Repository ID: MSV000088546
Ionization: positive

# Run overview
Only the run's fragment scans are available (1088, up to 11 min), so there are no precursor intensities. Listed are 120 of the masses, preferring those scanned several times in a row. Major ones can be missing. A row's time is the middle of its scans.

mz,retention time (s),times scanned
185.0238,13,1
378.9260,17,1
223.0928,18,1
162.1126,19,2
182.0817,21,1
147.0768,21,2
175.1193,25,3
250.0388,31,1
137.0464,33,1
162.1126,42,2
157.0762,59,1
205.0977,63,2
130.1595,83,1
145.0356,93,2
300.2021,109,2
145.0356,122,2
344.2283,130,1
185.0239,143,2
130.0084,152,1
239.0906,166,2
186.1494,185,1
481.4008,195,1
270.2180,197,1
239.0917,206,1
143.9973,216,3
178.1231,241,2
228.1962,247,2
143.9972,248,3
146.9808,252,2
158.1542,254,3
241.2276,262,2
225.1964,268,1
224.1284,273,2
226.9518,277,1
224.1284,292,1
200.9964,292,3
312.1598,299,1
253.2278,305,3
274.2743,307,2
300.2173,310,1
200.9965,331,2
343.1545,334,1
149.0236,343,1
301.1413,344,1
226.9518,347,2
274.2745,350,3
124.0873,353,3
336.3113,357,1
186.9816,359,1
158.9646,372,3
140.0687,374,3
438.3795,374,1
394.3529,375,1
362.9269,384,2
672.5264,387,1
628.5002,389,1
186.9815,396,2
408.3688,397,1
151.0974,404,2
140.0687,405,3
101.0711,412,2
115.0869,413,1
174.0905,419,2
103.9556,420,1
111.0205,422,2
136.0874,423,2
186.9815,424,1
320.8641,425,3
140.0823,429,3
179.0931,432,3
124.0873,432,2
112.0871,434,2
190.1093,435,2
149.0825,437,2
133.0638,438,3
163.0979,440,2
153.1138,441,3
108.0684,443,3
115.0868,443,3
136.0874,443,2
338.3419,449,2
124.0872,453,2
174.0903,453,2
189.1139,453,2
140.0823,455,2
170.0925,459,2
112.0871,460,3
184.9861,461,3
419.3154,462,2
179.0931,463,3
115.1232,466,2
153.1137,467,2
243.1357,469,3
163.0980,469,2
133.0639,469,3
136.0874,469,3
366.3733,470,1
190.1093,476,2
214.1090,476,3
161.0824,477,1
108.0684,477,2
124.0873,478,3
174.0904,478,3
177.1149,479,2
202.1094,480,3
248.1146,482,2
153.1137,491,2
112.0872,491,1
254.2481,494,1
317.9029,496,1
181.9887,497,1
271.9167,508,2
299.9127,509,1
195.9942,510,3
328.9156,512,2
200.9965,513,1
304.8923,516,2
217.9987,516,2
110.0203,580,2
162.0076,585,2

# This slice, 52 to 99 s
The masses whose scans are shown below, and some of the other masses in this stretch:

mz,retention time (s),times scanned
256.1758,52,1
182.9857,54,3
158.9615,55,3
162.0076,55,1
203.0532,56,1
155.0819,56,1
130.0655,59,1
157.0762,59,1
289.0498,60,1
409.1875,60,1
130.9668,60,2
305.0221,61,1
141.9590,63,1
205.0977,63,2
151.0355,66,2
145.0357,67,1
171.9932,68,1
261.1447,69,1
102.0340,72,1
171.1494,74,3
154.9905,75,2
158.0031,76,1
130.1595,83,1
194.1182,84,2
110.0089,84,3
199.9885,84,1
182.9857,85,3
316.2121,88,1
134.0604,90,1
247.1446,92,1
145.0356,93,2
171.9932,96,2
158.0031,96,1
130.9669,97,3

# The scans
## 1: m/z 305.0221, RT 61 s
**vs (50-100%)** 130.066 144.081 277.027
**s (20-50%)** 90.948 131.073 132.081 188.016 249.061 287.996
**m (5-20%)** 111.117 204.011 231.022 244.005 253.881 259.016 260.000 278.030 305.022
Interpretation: Likely iron adduct ion: FeC12H13N2O4+. A better scan would help confirm this. Confidence 0.69.

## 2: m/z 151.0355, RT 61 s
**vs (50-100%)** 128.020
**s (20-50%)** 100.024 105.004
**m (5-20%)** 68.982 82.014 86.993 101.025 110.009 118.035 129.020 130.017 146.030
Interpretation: Likely magnesium adduct ion: MgC5H7N2O2+. Confidence 0.79.

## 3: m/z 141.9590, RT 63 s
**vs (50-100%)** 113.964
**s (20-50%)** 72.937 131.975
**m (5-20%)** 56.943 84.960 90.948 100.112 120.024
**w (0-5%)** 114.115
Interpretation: Reads as inorganic or metal-containing ion. Confidence 0.80.

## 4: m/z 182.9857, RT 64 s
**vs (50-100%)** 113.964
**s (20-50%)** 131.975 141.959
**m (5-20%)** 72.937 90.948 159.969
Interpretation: Reads as inorganic or metal-containing ion. Confidence 0.80.

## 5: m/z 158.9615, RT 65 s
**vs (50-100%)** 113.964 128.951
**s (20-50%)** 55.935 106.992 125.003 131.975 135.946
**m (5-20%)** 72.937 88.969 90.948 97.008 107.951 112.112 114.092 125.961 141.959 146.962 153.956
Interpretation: Reads as salt cluster ion. Confidence 0.80.

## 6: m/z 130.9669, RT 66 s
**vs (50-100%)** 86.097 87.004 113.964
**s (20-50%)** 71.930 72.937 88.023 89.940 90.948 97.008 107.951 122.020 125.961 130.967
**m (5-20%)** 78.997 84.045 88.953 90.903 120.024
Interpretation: Likely iron adduct ion: FeC2H5NO2+. Confidence 0.97.

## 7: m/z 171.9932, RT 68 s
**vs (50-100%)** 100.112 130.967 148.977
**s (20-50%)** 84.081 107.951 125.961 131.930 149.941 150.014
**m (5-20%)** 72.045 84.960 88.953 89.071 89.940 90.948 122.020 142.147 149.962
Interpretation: Reads as inorganic or metal-containing ion. Confidence 0.80.

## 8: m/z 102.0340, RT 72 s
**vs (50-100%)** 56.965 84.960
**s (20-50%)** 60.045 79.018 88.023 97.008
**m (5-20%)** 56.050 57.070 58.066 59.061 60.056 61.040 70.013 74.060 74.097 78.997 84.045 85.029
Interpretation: Formula: undetermined. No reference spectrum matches.

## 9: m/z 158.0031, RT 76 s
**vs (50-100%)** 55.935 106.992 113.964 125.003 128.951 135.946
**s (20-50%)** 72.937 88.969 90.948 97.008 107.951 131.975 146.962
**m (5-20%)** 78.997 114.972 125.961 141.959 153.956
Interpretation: Reads as inorganic or metal-containing ion. A better scan would help confirm this. Confidence 0.78.

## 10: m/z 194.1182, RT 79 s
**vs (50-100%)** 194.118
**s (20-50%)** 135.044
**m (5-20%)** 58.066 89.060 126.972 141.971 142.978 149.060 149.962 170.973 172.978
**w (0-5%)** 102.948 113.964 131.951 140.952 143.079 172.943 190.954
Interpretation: Composition C11H16NO2+; not identified further. A better scan would help confirm this. Confidence 0.94.
Peaks: 58.066 = C3H8N+; 135.044 = C8H7O2+; 149.060 = C9H9O2+; 194.118 = C11H16NO2+ (precursor)

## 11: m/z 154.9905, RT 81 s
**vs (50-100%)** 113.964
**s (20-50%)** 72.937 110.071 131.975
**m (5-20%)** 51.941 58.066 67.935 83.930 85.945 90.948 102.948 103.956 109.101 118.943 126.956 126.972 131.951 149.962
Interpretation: Reads as inorganic or metal-containing ion. Confidence 0.80.

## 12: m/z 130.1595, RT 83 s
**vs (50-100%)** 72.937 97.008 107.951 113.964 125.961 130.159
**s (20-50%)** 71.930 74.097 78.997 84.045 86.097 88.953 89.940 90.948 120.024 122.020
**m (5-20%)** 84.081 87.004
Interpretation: Tentative composition C8H20N+. A better scan would help confirm this. Much of the strong signal is not assigned to this ion.

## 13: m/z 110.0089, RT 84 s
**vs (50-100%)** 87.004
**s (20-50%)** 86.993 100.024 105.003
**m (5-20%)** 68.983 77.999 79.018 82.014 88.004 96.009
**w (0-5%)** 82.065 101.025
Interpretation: Likely magnesium adduct ion: MgC3H4NO2+. Confidence 0.94.

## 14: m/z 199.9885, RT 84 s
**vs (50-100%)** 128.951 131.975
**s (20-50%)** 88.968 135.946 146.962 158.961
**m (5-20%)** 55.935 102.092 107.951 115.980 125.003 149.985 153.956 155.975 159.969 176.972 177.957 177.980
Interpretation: Reads as inorganic or metal-containing ion. Confidence 0.80.

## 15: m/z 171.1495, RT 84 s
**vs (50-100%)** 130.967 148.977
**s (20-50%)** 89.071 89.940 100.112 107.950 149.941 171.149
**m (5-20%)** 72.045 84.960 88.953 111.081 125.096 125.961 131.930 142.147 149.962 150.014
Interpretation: C9H19N2O+; most likely C9H18N2O as [M+H]+. No structure assigned. Much of the strong signal is not assigned to this ion.

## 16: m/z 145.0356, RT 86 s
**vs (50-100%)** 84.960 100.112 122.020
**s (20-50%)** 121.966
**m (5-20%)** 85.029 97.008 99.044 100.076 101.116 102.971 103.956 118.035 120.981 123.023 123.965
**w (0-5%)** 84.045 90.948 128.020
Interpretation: Low-mass fragments fit 99.044 C5H7O2+, 85.029 C4H5O2+. Formula: undetermined. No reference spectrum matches.

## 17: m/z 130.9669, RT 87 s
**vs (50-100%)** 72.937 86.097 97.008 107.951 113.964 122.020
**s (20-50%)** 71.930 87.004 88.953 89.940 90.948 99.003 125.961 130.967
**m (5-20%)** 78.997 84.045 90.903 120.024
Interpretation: Likely iron adduct ion: FeC2H5NO2+. Confidence 0.97.

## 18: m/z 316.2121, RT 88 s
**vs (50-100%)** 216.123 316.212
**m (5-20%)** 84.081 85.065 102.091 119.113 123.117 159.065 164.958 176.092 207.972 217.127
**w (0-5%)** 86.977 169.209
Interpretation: [M+H]+ of C16H29NO5; best candidate, uncertain: COC(=O)CCC(=O)OCCN1C(C)(C)CC(O)CC1(C)C. Confidence 0.63.
Peaks: 84.081 = C5H10N+; 85.065 = C5H9O+; 102.091 = C5H12NO+; 123.117 = C9H15+; 159.065 = C7H11O4+; 176.092 = C7H14NO4+; 216.123 = C10H18NO4+; 316.212 = C16H30NO5+ (precursor)
Structure candidates for C16H29NO5 [M+H]+, most likely first: COC(=O)CCC(=O)OCCN1C(C)(C)CC(O)CC1(C)C 63%; C=C(CC(=O)OC)OOCCN1C(C)(C)CC(O)CC1(C)C 6%; COC(=O)CCC(=O)OCCN1C(C)(C)CCC(O)C1(C)C 3%; something else 28%

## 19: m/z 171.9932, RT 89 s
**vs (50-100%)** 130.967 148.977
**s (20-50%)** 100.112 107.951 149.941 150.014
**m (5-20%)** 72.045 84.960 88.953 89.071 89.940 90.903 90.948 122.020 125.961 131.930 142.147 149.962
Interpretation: Reads as inorganic or metal-containing ion. Confidence 0.80.

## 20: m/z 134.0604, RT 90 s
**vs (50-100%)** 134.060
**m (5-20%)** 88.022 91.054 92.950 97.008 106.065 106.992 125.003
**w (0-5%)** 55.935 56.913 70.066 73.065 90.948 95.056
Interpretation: Composition C8H8NO+; not identified further.

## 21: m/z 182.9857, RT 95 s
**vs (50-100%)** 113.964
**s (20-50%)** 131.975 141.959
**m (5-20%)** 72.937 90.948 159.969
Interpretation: Reads as inorganic or metal-containing ion. Confidence 0.80.

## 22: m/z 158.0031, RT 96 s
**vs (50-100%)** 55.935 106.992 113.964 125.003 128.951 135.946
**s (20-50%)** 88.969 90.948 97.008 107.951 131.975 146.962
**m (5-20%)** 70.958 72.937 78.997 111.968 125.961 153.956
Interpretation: Reads as inorganic or metal-containing ion. A better scan would help confirm this. Confidence 0.78.

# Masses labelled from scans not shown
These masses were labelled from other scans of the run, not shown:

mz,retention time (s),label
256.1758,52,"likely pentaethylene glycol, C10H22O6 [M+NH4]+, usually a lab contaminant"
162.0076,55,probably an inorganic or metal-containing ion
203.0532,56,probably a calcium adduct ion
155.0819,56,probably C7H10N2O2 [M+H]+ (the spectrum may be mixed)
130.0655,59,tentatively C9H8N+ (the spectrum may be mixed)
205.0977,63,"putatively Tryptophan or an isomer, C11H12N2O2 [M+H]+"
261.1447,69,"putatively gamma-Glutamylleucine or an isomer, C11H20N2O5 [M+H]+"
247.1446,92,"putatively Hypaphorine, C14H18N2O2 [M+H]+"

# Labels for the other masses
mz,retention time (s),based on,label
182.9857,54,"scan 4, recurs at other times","probably an inorganic or metal-containing ion (perhaps background, or a peak's tail)"
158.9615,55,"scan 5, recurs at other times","probably a salt cluster ion (perhaps background, or a peak's tail)"
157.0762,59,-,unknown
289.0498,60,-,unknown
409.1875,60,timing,probably [2M+H]+ of the molecule that gives 205.0977 (putatively Tryptophan or an isomer)
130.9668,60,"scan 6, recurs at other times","probably an iron adduct ion (perhaps background, or a peak's tail)"
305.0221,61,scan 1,probably an iron adduct ion
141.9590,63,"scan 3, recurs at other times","probably an inorganic or metal-containing ion (perhaps background, or a peak's tail)"
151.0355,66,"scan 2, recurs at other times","probably a magnesium adduct ion (perhaps background, or a peak's tail)"
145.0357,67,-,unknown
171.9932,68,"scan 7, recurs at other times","probably an inorganic or metal-containing ion (perhaps background, or a peak's tail)"
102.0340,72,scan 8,unknown
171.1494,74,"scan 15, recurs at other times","probably C9H18N2O [M+H]+ (the spectrum may be mixed) (perhaps background, or a peak's tail)"
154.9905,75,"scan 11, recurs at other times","probably an inorganic or metal-containing ion (perhaps background, or a peak's tail)"
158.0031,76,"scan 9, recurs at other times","probably an inorganic or metal-containing ion (perhaps background, or a peak's tail)"
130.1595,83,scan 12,tentatively C8H20N+ (the spectrum may be mixed)
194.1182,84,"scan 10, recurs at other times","probably C11H16NO2+ (perhaps background, or a peak's tail)"
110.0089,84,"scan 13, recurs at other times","probably a magnesium adduct ion (perhaps background, or a peak's tail)"
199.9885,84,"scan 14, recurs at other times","probably an inorganic or metal-containing ion (perhaps background, or a peak's tail)"
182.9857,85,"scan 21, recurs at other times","probably an inorganic or metal-containing ion (perhaps background, or a peak's tail)"
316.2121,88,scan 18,"tentatively COC(=O)CCC(=O)OCCN1C(C)(C)CC(O)CC1(C)C, C16H29NO5 [M+H]+, usually a lab contaminant"
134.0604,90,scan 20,probably C8H8NO+
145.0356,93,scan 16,unknown
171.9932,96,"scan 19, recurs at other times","probably an inorganic or metal-containing ion (perhaps background, or a peak's tail)"
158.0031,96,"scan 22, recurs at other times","probably an inorganic or metal-containing ion (perhaps background, or a peak's tail)"
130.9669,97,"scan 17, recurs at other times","probably an iron adduct ion (perhaps background, or a peak's tail)"

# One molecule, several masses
- At 63 s, 2 masses probably come from one molecule, putatively Tryptophan or an isomer (C11H12N2O2): 205.0977 [M+H]+ and 409.1875 [2M+H]+.